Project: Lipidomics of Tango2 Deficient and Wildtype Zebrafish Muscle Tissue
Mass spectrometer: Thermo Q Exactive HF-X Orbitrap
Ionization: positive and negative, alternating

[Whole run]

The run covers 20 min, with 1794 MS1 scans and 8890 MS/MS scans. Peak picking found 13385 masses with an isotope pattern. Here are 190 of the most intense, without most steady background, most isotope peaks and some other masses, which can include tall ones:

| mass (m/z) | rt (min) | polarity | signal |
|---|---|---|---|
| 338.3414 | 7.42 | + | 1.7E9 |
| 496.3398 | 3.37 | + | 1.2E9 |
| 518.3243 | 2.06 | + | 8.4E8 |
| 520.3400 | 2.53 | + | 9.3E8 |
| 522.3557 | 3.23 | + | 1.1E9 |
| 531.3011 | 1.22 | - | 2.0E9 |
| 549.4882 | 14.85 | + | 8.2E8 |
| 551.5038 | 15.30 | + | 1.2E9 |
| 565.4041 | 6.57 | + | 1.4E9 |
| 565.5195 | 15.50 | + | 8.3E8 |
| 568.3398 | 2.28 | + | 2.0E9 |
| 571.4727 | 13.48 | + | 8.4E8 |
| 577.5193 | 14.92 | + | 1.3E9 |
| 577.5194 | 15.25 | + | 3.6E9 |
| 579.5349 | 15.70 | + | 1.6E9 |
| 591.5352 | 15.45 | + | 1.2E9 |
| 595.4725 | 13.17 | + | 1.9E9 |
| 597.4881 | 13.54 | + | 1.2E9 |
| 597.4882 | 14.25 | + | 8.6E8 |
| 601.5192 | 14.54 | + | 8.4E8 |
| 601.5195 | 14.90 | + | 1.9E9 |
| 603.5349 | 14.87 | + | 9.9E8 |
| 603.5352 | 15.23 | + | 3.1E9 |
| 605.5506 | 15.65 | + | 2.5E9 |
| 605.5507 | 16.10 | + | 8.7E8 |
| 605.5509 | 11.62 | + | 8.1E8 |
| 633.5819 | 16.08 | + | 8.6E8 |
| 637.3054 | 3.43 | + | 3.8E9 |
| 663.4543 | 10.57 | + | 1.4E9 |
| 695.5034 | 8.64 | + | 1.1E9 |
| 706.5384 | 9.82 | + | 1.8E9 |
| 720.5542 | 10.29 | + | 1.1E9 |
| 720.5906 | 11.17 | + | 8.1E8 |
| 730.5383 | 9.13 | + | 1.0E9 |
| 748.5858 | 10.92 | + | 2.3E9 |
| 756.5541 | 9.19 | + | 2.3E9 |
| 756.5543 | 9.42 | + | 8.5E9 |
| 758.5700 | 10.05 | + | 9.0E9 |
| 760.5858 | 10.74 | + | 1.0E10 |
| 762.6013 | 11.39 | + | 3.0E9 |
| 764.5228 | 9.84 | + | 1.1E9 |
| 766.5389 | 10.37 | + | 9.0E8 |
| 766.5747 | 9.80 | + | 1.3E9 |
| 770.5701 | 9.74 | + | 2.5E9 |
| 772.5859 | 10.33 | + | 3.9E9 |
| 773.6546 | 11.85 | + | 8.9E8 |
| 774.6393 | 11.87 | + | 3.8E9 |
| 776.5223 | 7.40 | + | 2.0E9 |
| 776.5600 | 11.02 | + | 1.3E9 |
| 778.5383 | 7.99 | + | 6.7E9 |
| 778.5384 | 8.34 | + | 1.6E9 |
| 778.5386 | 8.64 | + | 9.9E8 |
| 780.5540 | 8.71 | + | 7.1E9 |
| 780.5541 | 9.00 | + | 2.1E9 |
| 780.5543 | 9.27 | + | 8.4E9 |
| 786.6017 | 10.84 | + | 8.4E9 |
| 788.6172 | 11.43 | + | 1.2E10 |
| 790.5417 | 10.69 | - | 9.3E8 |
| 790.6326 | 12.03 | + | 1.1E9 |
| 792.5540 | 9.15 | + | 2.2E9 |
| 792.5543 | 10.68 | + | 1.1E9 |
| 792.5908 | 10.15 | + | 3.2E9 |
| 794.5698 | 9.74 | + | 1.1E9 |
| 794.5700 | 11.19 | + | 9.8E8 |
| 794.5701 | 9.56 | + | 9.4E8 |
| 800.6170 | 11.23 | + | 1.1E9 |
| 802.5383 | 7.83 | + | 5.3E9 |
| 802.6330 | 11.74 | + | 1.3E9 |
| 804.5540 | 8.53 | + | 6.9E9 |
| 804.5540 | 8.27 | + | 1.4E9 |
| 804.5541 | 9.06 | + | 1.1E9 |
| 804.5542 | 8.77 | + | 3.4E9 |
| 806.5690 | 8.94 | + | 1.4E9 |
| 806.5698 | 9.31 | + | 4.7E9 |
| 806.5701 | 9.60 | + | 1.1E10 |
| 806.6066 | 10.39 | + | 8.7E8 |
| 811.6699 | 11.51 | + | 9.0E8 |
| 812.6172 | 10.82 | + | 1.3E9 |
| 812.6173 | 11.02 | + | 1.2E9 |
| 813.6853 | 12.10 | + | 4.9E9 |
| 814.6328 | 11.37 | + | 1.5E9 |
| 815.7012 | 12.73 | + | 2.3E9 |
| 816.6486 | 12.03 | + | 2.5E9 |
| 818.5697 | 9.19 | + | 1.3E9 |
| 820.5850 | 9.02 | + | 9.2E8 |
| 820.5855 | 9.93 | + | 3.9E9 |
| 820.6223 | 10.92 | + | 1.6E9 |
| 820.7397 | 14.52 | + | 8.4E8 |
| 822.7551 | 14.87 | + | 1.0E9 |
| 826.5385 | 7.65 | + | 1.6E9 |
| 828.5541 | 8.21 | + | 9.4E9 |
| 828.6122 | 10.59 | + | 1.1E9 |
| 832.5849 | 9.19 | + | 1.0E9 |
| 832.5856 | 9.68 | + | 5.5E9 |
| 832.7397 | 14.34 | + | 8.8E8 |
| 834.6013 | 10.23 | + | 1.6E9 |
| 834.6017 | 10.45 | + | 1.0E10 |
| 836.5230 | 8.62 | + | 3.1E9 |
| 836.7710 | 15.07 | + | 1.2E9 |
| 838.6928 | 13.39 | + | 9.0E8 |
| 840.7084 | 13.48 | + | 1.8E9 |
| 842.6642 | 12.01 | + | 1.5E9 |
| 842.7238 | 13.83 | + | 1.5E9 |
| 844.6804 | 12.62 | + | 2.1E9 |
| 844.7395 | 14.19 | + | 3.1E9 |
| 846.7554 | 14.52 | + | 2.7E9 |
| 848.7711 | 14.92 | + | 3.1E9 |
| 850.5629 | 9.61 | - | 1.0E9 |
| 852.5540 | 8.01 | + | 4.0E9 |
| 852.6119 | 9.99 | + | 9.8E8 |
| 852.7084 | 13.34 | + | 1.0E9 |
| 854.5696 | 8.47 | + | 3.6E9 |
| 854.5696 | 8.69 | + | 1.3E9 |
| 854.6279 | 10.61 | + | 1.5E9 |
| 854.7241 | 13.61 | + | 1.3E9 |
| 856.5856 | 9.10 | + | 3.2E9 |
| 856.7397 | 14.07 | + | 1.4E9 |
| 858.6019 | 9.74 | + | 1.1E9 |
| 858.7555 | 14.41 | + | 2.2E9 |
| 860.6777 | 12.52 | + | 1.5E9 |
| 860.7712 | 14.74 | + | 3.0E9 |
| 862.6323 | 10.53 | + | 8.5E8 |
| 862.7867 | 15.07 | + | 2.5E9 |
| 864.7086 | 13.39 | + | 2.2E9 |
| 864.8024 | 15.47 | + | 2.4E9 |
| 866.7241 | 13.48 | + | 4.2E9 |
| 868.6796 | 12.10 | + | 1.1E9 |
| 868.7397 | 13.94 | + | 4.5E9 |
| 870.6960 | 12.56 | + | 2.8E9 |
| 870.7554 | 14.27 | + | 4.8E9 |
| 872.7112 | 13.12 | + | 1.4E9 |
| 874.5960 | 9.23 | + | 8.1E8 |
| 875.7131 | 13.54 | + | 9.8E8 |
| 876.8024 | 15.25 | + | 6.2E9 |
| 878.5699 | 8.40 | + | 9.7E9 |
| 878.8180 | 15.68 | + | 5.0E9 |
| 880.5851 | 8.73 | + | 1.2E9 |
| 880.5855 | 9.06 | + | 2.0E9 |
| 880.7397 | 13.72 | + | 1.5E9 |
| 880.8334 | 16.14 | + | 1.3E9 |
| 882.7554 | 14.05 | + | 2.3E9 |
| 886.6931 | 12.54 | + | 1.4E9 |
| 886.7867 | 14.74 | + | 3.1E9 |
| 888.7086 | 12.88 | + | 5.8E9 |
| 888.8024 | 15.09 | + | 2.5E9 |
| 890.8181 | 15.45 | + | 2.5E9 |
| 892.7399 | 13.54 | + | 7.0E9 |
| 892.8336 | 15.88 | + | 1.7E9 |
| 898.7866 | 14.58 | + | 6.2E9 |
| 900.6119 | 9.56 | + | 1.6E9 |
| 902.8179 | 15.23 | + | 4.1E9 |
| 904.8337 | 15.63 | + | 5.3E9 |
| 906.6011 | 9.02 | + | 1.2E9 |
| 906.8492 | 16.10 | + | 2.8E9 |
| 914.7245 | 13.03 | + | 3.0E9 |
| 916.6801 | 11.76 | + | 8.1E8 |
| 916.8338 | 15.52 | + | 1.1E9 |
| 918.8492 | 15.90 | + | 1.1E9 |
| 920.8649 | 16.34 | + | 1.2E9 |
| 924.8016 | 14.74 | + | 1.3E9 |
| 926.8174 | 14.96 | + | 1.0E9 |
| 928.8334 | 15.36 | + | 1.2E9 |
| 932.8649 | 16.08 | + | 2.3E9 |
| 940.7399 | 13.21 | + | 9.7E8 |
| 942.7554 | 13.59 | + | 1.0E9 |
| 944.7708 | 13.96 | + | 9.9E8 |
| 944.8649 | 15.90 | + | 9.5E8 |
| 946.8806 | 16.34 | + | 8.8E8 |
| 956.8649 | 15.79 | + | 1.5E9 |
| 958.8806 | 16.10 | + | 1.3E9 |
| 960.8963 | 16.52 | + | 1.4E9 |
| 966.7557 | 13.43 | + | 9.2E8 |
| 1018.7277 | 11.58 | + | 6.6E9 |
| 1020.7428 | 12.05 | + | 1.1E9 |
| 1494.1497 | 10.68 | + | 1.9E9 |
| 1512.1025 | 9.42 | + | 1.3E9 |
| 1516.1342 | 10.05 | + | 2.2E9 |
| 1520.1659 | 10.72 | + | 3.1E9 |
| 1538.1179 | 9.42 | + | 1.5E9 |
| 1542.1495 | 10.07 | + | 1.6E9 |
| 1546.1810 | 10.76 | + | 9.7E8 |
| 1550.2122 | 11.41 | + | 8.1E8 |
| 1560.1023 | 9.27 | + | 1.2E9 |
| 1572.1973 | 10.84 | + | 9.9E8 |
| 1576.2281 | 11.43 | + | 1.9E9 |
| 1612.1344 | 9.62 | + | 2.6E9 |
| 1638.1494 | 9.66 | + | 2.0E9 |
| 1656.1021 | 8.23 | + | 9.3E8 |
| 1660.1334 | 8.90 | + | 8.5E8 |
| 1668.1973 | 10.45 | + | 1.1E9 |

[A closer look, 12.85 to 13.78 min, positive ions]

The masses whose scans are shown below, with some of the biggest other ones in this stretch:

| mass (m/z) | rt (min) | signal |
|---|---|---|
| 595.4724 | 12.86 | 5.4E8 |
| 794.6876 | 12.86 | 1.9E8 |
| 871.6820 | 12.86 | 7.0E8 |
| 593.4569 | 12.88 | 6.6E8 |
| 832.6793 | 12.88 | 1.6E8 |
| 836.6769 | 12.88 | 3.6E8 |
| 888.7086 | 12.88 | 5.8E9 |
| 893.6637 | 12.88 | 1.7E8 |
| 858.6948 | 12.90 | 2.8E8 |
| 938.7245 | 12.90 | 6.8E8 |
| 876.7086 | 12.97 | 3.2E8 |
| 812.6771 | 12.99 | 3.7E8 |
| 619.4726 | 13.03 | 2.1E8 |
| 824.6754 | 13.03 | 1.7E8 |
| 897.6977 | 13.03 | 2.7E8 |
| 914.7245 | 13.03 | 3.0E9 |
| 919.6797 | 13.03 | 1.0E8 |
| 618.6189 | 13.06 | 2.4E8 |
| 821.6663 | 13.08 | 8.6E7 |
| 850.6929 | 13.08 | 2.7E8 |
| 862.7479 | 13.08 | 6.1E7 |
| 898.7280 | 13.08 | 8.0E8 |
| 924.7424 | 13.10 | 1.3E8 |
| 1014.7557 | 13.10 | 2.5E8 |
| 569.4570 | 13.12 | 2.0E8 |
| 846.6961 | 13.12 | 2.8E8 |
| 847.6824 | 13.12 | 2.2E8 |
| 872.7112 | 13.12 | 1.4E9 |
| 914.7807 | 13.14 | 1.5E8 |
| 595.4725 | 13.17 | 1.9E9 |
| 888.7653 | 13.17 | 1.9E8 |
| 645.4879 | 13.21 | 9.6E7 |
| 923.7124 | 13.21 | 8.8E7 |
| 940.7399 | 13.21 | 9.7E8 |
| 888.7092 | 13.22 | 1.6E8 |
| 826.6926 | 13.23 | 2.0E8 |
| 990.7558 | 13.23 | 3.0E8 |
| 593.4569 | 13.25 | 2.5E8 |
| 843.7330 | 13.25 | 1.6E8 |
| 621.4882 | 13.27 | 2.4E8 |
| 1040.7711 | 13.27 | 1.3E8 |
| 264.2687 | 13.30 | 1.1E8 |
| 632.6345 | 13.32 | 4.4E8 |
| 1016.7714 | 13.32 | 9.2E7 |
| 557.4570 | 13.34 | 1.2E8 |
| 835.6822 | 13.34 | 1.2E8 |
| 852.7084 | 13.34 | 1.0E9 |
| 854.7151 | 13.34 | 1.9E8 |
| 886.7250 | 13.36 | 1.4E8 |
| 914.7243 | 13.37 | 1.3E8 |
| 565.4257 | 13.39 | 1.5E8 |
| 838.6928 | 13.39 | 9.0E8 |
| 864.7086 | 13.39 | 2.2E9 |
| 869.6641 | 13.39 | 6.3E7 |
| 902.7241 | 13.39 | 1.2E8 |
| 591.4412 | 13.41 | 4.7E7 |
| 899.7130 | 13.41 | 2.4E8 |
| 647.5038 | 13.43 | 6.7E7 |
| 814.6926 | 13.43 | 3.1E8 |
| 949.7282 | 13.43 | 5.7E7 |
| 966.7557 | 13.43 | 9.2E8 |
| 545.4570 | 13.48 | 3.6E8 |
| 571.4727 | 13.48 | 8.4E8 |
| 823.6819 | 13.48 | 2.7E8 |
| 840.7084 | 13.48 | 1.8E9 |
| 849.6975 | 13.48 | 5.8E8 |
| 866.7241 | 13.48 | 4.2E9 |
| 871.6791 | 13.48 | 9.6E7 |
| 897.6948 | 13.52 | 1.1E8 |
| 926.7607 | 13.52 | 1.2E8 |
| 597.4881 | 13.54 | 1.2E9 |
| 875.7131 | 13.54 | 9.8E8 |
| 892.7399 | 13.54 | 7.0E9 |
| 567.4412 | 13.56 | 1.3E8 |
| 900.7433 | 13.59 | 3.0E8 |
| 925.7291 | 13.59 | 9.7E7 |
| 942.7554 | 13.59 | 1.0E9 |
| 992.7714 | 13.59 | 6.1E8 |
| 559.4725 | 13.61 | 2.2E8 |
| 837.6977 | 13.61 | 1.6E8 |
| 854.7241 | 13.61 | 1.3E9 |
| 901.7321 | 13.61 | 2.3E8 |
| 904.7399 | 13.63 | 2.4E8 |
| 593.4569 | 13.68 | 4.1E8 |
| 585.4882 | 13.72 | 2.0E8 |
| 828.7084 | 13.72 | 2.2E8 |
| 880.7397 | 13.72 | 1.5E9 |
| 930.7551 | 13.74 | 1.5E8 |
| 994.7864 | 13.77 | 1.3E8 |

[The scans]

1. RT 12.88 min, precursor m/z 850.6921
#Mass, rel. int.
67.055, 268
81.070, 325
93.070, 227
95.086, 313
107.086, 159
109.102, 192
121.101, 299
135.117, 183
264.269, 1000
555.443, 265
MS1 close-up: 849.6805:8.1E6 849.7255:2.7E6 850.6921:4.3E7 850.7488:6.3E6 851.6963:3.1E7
Best ion formula, uncertain: C54H92NO6+.
Assigned peaks:
  555.443: C36H59O4+
  264.269: C18H34N+
  135.117: C10H15+
  121.101: C9H13+
  109.102: C8H13+
  107.086: C8H11+
  95.086: C7H11+
  93.070: C7H9+
  81.070: C6H9+
  67.055: C5H7+

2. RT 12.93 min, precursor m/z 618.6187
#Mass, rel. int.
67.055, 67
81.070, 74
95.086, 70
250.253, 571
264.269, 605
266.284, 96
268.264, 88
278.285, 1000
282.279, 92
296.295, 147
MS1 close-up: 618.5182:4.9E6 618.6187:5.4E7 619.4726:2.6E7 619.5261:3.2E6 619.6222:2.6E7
Fragments are those of a ceramide. Mass fits Cer 41:1;O2, C41H81NO3, as [M+H-H2O]+.
Assigned peaks:
  296.295: C19H38NO+
  278.285: C19H36N+
  268.264: C17H34NO+
  264.269: C18H34N+
  250.253: C17H32N+
  95.086: C7H11+
  81.070: C6H9+
  67.055: C5H7+

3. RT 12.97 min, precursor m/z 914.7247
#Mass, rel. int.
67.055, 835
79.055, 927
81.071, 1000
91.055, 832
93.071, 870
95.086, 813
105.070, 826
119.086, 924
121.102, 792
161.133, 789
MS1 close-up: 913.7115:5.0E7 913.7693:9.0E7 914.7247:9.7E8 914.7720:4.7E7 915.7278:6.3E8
The ion is C59H96NO6+. Likely class: Glycerolipids.
Assigned peaks:
  161.133: C12H17+
  121.102: C9H13+
  119.086: C9H11+
  105.070: C8H9+
  95.086: C7H11+
  93.071: C7H9+
  91.055: C7H7+
  81.071: C6H9+
  79.055: C6H7+
  67.055: C5H7+

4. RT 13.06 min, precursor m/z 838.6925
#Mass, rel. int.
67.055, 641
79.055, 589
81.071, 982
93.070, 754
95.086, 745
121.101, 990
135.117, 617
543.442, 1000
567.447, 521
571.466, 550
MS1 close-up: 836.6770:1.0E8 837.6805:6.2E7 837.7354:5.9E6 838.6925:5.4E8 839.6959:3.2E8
Likely formula C53H88O6 ([M+NH4]+, ion C53H92NO6+). Likely class: Glycerolipids.
Assigned peaks:
  543.442: C35H59O4+
  135.117: C10H15+
  121.101: C9H13+
  95.086: C7H11+
  93.070: C7H9+
  81.071: C6H9+
  79.055: C6H7+
  67.055: C5H7+

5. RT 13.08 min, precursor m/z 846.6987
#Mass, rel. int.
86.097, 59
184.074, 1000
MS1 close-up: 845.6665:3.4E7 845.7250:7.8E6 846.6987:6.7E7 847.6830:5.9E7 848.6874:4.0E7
PC 40:0, C48H96NO8P, [M+H]+; phosphatidylcholine by its class-specific fragments.
Assigned peaks:
  184.074: C5H15NO4P+
  86.097: C5H12N+

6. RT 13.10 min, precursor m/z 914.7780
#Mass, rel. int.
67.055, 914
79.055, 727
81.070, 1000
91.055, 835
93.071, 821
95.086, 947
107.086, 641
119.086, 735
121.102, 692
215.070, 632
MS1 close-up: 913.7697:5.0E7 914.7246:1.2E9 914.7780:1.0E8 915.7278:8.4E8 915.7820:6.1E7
Best ion formula, uncertain: C57H104NO7+. The spectrum may be mixed.
Assigned peaks:
  121.102: C9H13+
  119.086: C9H11+
  107.086: C8H11+
  95.086: C7H11+
  93.071: C7H9+
  91.055: C7H7+
  81.070: C6H9+
  79.055: C6H7+
  67.055: C5H7+

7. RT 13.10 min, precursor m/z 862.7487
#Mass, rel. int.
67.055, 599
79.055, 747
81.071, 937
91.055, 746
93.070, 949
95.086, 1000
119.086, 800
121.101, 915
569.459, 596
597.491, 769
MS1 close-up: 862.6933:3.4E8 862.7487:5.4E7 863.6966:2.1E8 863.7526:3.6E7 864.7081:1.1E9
Best ion formula, uncertain: C53H100NO7+. The spectrum may be mixed.
Assigned peaks:
  121.101: C9H13+
  119.086: C9H11+
  95.086: C7H11+
  93.070: C7H9+
  91.055: C7H7+
  81.071: C6H9+
  79.055: C6H7+
  67.055: C5H7+

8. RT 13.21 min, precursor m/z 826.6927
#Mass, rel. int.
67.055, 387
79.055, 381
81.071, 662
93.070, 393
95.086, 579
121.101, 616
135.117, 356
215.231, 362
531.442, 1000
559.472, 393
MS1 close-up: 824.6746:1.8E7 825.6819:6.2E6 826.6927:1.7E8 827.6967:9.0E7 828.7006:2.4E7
Likely formula C52H88O6 ([M+NH4]+, ion C52H92NO6+). Likely class: Glycerolipids.
Assigned peaks:
  531.442: C34H59O4+
  135.117: C10H15+
  121.101: C9H13+
  95.086: C7H11+
  93.070: C7H9+
  81.071: C6H9+
  79.055: C6H7+
  67.055: C5H7+

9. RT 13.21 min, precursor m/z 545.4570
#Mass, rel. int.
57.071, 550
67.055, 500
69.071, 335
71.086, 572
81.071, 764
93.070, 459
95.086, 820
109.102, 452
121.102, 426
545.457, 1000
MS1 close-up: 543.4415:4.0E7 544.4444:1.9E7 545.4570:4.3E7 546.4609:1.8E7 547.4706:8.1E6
Best ion formula, uncertain: C35H61O4+.
Assigned peaks:
  545.457: C35H61O4+ precursor
  121.102: C9H13+
  109.102: C8H13+
  95.086: C7H11+
  93.070: C7H9+
  81.071: C6H9+
  71.086: C5H11+
  69.071: C5H9+
  67.055: C5H7+
  57.071: C4H9+

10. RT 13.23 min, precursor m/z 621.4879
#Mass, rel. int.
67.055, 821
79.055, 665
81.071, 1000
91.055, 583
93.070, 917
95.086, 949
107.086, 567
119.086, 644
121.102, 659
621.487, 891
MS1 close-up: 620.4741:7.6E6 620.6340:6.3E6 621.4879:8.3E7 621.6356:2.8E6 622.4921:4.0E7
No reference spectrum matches. No formula scored well. Small ions: 121.102 C9H13+, 119.086 C9H11+, 107.086 C8H11+, 95.086 C7H11+, 93.070 C7H9+, 91.055 C7H7+, 81.071 C6H9+, 79.055 C6H7+, 67.055 C5H7+. Possible markers: 91.055 (benzyl or tropylium).

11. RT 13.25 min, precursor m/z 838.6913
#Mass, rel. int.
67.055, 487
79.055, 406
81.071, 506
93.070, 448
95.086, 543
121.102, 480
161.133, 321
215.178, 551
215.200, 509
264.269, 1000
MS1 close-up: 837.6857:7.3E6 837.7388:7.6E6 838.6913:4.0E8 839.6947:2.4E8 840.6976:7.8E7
The ion is C53H92NO6+. A better scan would help confirm this.
Assigned peaks:
  264.269: C18H34N+
  161.133: C12H17+
  121.102: C9H13+
  95.086: C7H11+
  93.070: C7H9+
  81.071: C6H9+
  79.055: C6H7+
  67.055: C5H7+

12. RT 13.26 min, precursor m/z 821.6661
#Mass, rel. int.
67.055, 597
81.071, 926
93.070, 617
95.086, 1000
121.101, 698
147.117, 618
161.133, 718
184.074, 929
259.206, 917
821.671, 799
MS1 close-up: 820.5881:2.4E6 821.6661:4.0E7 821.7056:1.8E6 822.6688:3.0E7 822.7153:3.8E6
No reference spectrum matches. No formula scored well. Small ions: 161.133 C12H17+, 147.117 C11H15+, 121.101 C9H13+, 95.086 C7H11+, 93.070 C7H9+, 81.071 C6H9+, 67.055 C5H7+.

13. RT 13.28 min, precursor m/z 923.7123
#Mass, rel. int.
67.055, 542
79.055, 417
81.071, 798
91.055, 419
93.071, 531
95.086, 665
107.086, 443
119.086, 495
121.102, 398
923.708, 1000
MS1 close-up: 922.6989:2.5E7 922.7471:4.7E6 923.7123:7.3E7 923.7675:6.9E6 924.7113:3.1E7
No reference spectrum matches. No formula scored well. Small ions: 121.102 C9H13+, 119.086 C9H11+, 107.086 C8H11+, 95.086 C7H11+, 93.071 C7H9+, 91.055 C7H7+, 81.071 C6H9+, 79.055 C6H7+, 67.055 C5H7+. Possible markers: 91.055 (benzyl or tropylium).

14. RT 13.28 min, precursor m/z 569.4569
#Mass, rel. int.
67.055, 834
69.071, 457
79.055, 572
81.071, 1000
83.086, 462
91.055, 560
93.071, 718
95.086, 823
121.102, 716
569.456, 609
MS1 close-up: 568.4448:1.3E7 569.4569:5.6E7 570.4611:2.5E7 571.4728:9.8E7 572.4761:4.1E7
Best ion formula, uncertain: C37H61O4+.
Assigned peaks:
  569.456: C37H61O4+ precursor
  121.102: C9H13+
  95.086: C7H11+
  93.071: C7H9+
  91.055: C7H7+
  83.086: C6H11+
  81.071: C6H9+
  79.055: C6H7+
  69.071: C5H9+
  67.055: C5H7+

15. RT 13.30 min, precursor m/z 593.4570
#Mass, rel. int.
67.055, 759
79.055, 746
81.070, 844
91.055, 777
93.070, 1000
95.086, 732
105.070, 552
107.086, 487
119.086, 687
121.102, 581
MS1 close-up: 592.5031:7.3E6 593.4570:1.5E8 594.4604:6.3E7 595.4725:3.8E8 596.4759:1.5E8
The ion is C39H61O4+.
Assigned peaks:
  121.102: C9H13+
  119.086: C9H11+
  107.086: C8H11+
  105.070: C8H9+
  95.086: C7H11+
  93.070: C7H9+
  91.055: C7H7+
  81.070: C6H9+
  79.055: C6H7+
  67.055: C5H7+

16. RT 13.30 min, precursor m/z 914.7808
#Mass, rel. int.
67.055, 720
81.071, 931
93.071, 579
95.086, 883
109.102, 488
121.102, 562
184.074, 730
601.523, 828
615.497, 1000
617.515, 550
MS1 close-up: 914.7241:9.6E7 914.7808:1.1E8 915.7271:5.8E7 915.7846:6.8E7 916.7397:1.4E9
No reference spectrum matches. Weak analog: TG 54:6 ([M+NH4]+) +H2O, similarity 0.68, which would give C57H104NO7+. No formula scored well. Small ions: 121.102 C9H13+, 109.102 C8H13+, 95.086 C7H11+, 93.071 C7H9+, 81.071 C6H9+, 67.055 C5H7+.

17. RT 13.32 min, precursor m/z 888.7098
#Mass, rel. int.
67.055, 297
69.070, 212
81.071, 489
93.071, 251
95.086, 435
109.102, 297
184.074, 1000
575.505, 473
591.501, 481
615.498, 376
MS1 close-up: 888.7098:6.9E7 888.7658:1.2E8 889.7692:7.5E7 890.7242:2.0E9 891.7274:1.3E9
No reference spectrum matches. No formula scored well. Small ions: 109.102 C8H13+, 95.086 C7H11+, 93.071 C7H9+, 81.071 C6H9+, 69.070 C5H9+, 67.055 C5H7+. The spectrum may be mixed.

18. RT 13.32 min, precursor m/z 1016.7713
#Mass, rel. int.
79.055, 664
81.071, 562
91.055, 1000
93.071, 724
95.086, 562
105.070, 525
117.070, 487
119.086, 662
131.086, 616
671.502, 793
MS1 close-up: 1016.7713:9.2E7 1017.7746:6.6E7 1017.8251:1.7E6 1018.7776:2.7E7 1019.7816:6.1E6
Likely formula C67H98O6 ([M+NH4]+, ion C67H102NO6+). Likely class: Glycerolipids.
Assigned peaks:
  131.086: C10H11+
  119.086: C9H11+
  117.070: C9H9+
  105.070: C8H9+
  95.086: C7H11+
  93.071: C7H9+
  91.055: C7H7+
  81.071: C6H9+
  79.055: C6H7+

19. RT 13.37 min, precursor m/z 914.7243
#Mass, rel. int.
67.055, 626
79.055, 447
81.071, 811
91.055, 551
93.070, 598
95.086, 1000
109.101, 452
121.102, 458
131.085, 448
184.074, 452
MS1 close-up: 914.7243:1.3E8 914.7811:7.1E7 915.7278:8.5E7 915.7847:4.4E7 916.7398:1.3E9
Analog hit: TG 62:15 | [M+NH4]+ | delta -76.0313 | -C6H4. That gives C59H92O6 ([M+NH4]+). The scaffold is a hypothesis.
Assigned peaks:
  131.085: C10H11+
  121.102: C9H13+
  109.101: C8H13+
  95.086: C7H11+
  93.070: C7H9+
  91.055: C7H7+
  81.071: C6H9+
  79.055: C6H7+
  67.055: C5H7+

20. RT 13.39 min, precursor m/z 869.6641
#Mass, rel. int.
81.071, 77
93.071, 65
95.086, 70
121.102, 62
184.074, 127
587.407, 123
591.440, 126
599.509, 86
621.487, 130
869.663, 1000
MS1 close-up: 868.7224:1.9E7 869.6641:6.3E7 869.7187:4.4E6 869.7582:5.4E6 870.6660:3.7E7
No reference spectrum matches. No formula scored well. Small ions: 121.102 C9H13+, 95.086 C7H11+, 93.071 C7H9+, 81.071 C6H9+.

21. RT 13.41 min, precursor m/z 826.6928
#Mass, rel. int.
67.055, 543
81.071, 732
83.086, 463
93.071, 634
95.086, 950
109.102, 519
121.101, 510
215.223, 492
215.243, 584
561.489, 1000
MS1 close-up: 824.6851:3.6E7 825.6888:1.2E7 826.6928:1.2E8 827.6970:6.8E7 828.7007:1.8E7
Likely formula C52H88O6 ([M+NH4]+, ion C52H92NO6+). Likely class: Glycerolipids.
Assigned peaks:
  561.489: C36H65O4+
  121.101: C9H13+
  109.102: C8H13+
  95.086: C7H11+
  93.071: C7H9+
  83.086: C6H11+
  81.071: C6H9+
  67.055: C5H7+

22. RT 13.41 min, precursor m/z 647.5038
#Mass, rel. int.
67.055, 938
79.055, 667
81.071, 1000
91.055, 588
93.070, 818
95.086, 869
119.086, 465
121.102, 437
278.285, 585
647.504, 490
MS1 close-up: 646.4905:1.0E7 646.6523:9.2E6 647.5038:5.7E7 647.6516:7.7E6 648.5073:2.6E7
Likely formula C43H68O5 ([M+H-H2O]+, ion C43H67O4+).
Assigned peaks:
  647.504: C43H67O4+ precursor
  121.102: C9H13+
  119.086: C9H11+
  95.086: C7H11+
  93.070: C7H9+
  91.055: C7H7+
  81.071: C6H9+
  79.055: C6H7+
  67.055: C5H7+

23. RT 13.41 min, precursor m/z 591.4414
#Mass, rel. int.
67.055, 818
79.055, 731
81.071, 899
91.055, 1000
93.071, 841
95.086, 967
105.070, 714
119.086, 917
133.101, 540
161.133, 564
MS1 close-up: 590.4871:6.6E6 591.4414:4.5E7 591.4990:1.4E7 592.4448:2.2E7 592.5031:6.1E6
Best ion formula, uncertain: C37H60NaO4+. This ion alone may not settle the call.
Assigned peaks:
  161.133: C12H17+
  133.101: C10H13+
  119.086: C9H11+
  105.070: C8H9+
  95.086: C7H11+
  93.071: C7H9+
  91.055: C7H7+
  81.071: C6H9+
  79.055: C6H7+
  67.055: C5H7+

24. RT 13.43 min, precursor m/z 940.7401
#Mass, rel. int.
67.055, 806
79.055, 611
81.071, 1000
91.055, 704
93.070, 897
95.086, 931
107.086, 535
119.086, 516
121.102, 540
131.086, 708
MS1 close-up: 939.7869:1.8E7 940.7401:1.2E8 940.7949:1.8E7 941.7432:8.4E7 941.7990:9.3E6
Best ion formula, uncertain: C61H98NO6+.
Assigned peaks:
  131.086: C10H11+
  121.102: C9H13+
  119.086: C9H11+
  107.086: C8H11+
  95.086: C7H11+
  93.070: C7H9+
  91.055: C7H7+
  81.071: C6H9+
  79.055: C6H7+
  67.055: C5H7+

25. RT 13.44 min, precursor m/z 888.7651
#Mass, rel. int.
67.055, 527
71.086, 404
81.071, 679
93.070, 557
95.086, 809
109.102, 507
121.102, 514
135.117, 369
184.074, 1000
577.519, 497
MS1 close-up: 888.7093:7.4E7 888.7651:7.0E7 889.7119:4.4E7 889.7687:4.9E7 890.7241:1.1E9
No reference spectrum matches. No formula scored well. Small ions: 135.117 C10H15+, 121.102 C9H13+, 109.102 C8H13+, 95.086 C7H11+, 93.070 C7H9+, 81.071 C6H9+, 71.086 C5H11+, 67.055 C5H7+. The spectrum may be mixed.

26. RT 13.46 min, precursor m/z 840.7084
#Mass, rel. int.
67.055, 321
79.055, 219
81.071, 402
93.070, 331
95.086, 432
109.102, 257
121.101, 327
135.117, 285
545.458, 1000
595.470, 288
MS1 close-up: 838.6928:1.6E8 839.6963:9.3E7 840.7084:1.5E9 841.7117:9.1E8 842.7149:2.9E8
Best ion formula, uncertain: C53H94NO6+.
Assigned peaks:
  545.458: C35H61O4+
  135.117: C10H15+
  121.101: C9H13+
  109.102: C8H13+
  95.086: C7H11+
  93.070: C7H9+
  81.071: C6H9+
  79.055: C6H7+
  67.055: C5H7+

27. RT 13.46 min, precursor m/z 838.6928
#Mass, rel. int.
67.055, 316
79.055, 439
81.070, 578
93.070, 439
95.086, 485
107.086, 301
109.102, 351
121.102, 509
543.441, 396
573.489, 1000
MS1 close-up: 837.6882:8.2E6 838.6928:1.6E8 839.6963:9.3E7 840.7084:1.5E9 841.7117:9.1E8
Lipid: TG 50:7 (C53H88O6, [M+NH4]+).
Assigned peaks:
  573.489: C37H65O4+
  121.102: C9H13+
  109.102: C8H13+
  107.086: C8H11+
  95.086: C7H11+
  93.070: C7H9+
  81.070: C6H9+
  79.055: C6H7+
  67.055: C5H7+

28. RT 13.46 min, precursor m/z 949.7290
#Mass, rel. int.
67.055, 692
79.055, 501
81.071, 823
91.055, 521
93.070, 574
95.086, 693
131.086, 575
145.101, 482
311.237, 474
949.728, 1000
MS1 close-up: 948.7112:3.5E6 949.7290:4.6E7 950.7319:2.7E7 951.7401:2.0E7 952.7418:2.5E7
Best ion formula, uncertain: C63H97O6+. This ion alone may not settle the call.
Assigned peaks:
  949.728: C63H97O6+ precursor
  145.101: C11H13+
  131.086: C10H11+
  95.086: C7H11+
  93.070: C7H9+
  91.055: C7H7+
  81.071: C6H9+
  79.055: C6H7+
  67.055: C5H7+

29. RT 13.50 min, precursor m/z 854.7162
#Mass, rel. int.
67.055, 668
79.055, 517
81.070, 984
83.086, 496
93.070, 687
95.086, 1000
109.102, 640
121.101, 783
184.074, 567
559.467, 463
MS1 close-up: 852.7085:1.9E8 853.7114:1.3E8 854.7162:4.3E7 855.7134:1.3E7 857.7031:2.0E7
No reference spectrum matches. No formula scored well. Small ions: 121.101 C9H13+, 109.102 C8H13+, 95.086 C7H11+, 93.070 C7H9+, 83.086 C6H11+, 81.070 C6H9+, 79.055 C6H7+, 67.055 C5H7+.

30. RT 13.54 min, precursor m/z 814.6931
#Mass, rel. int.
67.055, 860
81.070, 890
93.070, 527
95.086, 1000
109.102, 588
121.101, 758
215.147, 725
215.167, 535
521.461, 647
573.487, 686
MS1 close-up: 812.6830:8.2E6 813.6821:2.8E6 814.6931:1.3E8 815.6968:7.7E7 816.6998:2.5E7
Lipid: TG 48:5 (C51H88O6, [M+NH4]+).
Assigned peaks:
  521.461: C33H61O4+
  121.101: C9H13+
  109.102: C8H13+
  95.086: C7H11+
  93.070: C7H9+
  81.070: C6H9+
  67.055: C5H7+

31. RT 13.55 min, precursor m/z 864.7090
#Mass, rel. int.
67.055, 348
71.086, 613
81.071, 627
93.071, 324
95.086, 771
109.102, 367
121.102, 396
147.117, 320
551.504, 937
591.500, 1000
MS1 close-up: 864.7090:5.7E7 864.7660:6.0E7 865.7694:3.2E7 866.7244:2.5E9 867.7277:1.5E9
Best ion formula, uncertain: C55H94NO6+. The spectrum may be mixed.
Assigned peaks:
  591.500: C37H67O5+
  551.504: C35H67O4+
  147.117: C11H15+
  121.102: C9H13+
  109.102: C8H13+
  95.086: C7H11+
  93.071: C7H9+
  81.071: C6H9+
  71.086: C5H11+
  67.055: C5H7+

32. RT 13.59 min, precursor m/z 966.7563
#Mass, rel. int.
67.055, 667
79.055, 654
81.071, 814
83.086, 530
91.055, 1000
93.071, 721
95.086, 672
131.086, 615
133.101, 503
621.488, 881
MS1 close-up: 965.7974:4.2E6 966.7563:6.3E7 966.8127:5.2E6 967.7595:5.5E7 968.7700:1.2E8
Likely formula C63H96O6 ([M+NH4]+, ion C63H100NO6+). Likely class: Glycerolipids.
Assigned peaks:
  621.488: C41H65O4+
  133.101: C10H13+
  131.086: C10H11+
  95.086: C7H11+
  93.071: C7H9+
  91.055: C7H7+
  83.086: C6H11+
  81.071: C6H9+
  79.055: C6H7+
  67.055: C5H7+

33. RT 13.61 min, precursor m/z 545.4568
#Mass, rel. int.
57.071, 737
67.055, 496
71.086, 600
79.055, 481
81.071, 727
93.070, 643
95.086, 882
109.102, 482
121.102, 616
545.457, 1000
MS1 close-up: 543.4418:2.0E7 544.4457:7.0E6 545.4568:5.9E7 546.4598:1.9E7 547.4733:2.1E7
Comes out with scan 26, whose fragments include this mass, so it may be a piece formed before the scan. From this scan alone: Best ion formula, uncertain: C35H61O4+.
Assigned peaks:
  545.457: C35H61O4+ precursor
  121.102: C9H13+
  109.102: C8H13+
  95.086: C7H11+
  93.070: C7H9+
  81.071: C6H9+
  79.055: C6H7+
  71.086: C5H11+
  67.055: C5H7+
  57.071: C4H9+

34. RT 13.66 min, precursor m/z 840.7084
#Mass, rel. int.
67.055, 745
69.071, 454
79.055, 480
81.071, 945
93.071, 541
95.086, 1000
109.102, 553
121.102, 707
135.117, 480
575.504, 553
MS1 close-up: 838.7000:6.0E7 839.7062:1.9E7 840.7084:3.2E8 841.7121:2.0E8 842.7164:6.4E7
triacylglycerol; TG 50:6; C53H90O6; [M+NH4]+.
Assigned peaks:
  575.504: C37H67O4+
  135.117: C10H15+
  121.102: C9H13+
  109.102: C8H13+
  95.086: C7H11+
  93.071: C7H9+
  81.071: C6H9+
  79.055: C6H7+
  69.071: C5H9+
  67.055: C5H7+

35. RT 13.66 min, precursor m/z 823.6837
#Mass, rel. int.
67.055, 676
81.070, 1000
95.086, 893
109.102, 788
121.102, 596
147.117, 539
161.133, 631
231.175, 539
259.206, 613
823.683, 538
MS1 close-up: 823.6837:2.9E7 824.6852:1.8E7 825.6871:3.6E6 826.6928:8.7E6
Elutes with scan 34, and together they fit one molecule, C53H90O6, as [M+NH4]+ there and [M+H]+ here. That would make the ion C53H91O6+.
Assigned peaks:
  823.683: C53H91O6+ precursor
  259.206: C18H27O+
  231.175: C16H23O+
  161.133: C12H17+
  147.117: C11H15+
  121.102: C9H13+
  109.102: C8H13+
  95.086: C7H11+
  81.070: C6H9+
  67.055: C5H7+

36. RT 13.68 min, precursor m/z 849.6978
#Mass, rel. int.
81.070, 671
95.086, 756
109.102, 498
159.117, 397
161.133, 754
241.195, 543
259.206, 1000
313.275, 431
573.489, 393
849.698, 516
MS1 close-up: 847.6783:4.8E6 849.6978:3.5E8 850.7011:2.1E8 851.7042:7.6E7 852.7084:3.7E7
Best ion formula, uncertain: C55H93O6+.
Assigned peaks:
  849.698: C55H93O6+ precursor
  573.489: C37H65O4+
  313.275: C19H37O3+
  259.206: C18H27O+
  241.195: C18H25+
  161.133: C12H17+
  159.117: C12H15+
  109.102: C8H13+
  95.086: C7H11+
  81.070: C6H9+

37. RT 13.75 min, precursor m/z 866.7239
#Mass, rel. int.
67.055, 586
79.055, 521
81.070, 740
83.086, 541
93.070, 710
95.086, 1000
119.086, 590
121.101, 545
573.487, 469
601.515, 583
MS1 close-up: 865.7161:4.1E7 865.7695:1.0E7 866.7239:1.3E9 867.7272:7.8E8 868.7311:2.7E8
Comes out with scan 36, and the two masses fit one molecule, C55H92O6, as [M+H]+ there and [M+NH4]+ here. So this ion is probably C55H96NO6+.
Assigned peaks:
  121.101: C9H13+
  119.086: C9H11+
  95.086: C7H11+
  93.070: C7H9+
  83.086: C6H11+
  81.070: C6H9+
  79.055: C6H7+
  67.055: C5H7+

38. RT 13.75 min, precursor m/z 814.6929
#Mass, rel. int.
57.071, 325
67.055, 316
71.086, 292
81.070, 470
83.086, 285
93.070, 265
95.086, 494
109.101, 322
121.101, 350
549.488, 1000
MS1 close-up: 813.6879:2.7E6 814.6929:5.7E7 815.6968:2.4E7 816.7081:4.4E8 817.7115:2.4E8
triacylglycerol; TG 48:5; C51H88O6; [M+NH4]+. Only the total of carbons and double bonds is known.
Assigned peaks:
  549.488: C35H65O4+
  121.101: C9H13+
  109.101: C8H13+
  95.086: C7H11+
  93.070: C7H9+
  83.086: C6H11+
  81.070: C6H9+
  71.086: C5H11+
  67.055: C5H7+
  57.071: C4H9+

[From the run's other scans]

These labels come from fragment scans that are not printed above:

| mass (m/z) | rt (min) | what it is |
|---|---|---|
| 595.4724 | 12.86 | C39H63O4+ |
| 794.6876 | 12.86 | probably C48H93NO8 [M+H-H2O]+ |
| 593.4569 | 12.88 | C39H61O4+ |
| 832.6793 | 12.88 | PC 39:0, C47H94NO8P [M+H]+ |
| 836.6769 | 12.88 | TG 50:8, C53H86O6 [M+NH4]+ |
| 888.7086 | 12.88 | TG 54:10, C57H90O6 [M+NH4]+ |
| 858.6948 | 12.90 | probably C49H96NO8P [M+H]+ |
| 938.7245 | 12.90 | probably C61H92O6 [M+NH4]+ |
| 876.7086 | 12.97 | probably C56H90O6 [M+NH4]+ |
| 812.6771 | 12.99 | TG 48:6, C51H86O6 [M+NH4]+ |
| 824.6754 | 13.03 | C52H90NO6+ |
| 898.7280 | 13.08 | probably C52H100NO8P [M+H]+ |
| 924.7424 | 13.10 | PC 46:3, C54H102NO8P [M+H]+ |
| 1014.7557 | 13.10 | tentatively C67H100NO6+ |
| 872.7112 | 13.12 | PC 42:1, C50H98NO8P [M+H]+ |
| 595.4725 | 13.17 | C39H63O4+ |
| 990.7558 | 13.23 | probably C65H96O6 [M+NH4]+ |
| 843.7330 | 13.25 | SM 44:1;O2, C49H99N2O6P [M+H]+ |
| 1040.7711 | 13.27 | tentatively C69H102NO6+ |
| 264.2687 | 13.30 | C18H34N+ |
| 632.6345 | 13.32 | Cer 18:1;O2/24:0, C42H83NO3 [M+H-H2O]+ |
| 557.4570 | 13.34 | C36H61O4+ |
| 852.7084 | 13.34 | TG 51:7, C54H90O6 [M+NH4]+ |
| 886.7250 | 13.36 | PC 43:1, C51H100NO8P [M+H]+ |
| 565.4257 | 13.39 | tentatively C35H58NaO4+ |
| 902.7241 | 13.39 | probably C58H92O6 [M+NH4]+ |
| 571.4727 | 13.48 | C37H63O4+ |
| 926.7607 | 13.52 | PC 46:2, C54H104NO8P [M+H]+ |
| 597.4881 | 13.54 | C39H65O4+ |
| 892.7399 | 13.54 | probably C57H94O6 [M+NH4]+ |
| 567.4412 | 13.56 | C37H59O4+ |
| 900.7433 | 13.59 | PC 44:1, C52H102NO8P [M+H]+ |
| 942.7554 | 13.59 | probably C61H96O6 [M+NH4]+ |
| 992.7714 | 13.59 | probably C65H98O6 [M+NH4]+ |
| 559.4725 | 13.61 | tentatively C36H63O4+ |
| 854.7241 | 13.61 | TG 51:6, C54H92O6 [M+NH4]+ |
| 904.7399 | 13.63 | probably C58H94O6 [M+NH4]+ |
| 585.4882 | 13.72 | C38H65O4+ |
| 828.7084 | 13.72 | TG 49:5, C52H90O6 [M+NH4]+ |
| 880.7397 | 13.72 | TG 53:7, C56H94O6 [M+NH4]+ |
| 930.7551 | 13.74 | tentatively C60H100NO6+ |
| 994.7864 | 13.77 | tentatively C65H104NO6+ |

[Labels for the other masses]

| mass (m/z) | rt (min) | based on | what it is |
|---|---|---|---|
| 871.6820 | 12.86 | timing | probably [M+H]+ of the molecule that gives 888.7086 (TG 54:10) |
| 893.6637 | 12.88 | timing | probably [M+Na]+ of the molecule that gives 888.7086 (TG 54:10) |
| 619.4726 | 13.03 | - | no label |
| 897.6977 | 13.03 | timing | probably [M+H]+ of the molecule that gives 914.7245 (C59H92O6) |
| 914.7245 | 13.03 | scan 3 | C59H96NO6+, which with 897.6977 and 919.6797 fits [M+NH4]+ of C59H92O6 |
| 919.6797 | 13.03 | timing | probably [M+Na]+ of the molecule that gives 914.7245 (C59H92O6) |
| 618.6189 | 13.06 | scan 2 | Cer 41:1;O2, C41H81NO3 [M+H-H2O]+ |
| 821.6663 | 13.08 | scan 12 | no label |
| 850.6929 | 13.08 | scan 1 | tentatively C54H92NO6+ |
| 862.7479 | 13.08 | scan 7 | tentatively C53H100NO7+ (the spectrum may be mixed) |
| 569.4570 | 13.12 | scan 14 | tentatively C37H61O4+ |
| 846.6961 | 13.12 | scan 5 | PC 40:0, C48H96NO8P [M+H]+ |
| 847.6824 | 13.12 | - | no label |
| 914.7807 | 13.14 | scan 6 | tentatively C57H104NO7+ (the spectrum may be mixed) |
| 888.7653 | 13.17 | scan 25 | no label |
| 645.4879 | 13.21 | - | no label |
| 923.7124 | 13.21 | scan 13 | no label |
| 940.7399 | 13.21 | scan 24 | tentatively C61H98NO6+ |
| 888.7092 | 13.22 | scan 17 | no label |
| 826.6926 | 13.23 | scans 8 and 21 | probably C52H88O6 [M+NH4]+ |
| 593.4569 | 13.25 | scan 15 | C39H61O4+ |
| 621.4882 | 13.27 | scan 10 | no label |
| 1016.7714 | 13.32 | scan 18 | probably C67H98O6 [M+NH4]+ |
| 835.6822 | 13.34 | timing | probably [M+H]+ of the molecule that gives 852.7084 (TG 51:7) |
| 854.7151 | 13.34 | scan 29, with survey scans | probably an isotope peak of 852.7084 |
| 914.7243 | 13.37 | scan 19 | probably C59H92O6 [M+NH4]+ |
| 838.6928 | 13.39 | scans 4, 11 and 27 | TG 50:7, C53H88O6 [M+NH4]+ |
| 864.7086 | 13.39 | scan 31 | tentatively C55H94NO6+ (the spectrum may be mixed) |
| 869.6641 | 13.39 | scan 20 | no label |
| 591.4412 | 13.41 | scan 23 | tentatively C37H60NaO4+ |
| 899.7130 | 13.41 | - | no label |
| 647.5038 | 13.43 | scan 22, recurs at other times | probably C43H68O5 [M+H-H2O]+ (perhaps background, or a peak's tail) |
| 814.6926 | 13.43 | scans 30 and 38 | TG 48:5, C51H88O6 [M+NH4]+ |
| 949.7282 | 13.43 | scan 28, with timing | probably [M+H]+ of the molecule that gives 966.7557 (C63H96O6) |
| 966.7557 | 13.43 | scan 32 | probably C63H96O6 [M+NH4]+ |
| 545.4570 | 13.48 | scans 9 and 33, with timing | C35H61O4+, probably an in-source fragment of the molecule that gives 840.7084 (TG 50:6) |
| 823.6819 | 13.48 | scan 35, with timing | probably [M+H]+ of the molecule that gives 840.7084 (TG 50:6) |
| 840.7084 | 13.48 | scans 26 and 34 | TG 50:6, C53H90O6 [M+NH4]+ |
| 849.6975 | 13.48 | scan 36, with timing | probably [M+H]+ of the molecule that gives 866.7241 (tentatively C55H92O6) |
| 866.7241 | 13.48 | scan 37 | tentatively C55H96NO6+, which with 849.6975 and 871.6791 fits [M+NH4]+ of C55H92O6 |
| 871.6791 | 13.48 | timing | probably [M+Na]+ of the molecule that gives 866.7241 (tentatively C55H92O6) |
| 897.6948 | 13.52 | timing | probably [M+Na]+ of the molecule that gives 892.7399 (C57H94O6) |
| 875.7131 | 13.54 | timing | probably [M+H]+ of the molecule that gives 892.7399 (C57H94O6) |
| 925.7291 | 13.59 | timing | probably [M+H]+ of the molecule that gives 942.7554 (C61H96O6) |
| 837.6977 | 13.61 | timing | probably [M+H]+ of the molecule that gives 854.7241 (TG 51:6) |
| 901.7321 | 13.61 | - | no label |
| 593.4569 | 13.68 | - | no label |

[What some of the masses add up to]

- At 12.88 min, 3 masses probably come from one molecule, TG 54:10 (C57H90O6): 888.7086 [M+NH4]+, 871.6820 [M+H]+ and 893.6637 [M+Na]+.
- At 13.03 min, 3 masses probably come from one molecule, C59H92O6: 914.7245 [M+NH4]+, 897.6977 [M+H]+ and 919.6797 [M+Na]+.
- At 13.34 min, 2 masses probably come from one molecule, TG 51:7 (C54H90O6): 852.7084 [M+NH4]+ and 835.6822 [M+H]+.
- At 13.43 min, 2 masses probably come from one molecule, C63H96O6: 966.7557 [M+NH4]+ and 949.7282 [M+H]+.
- At 13.48 min, 3 masses probably come from one molecule, TG 50:6 (C53H90O6): 840.7084 [M+NH4]+, 823.6819 [M+H]+ and 545.4570 fragment.
- At 13.48 min, 3 masses probably come from one molecule, C55H92O6: 866.7241 [M+NH4]+, 849.6975 [M+H]+ and 871.6791 [M+Na]+.
- At 13.54 min, 3 masses probably come from one molecule, C57H94O6: 892.7399 [M+NH4]+, 875.7131 [M+H]+ and 897.6948 [M+Na]+.
- At 13.59 min, 2 masses probably come from one molecule, C61H96O6: 942.7554 [M+NH4]+ and 925.7291 [M+H]+.
- At 13.61 min, 2 masses probably come from one molecule, TG 51:6 (C54H92O6): 854.7241 [M+NH4]+ and 837.6977 [M+H]+.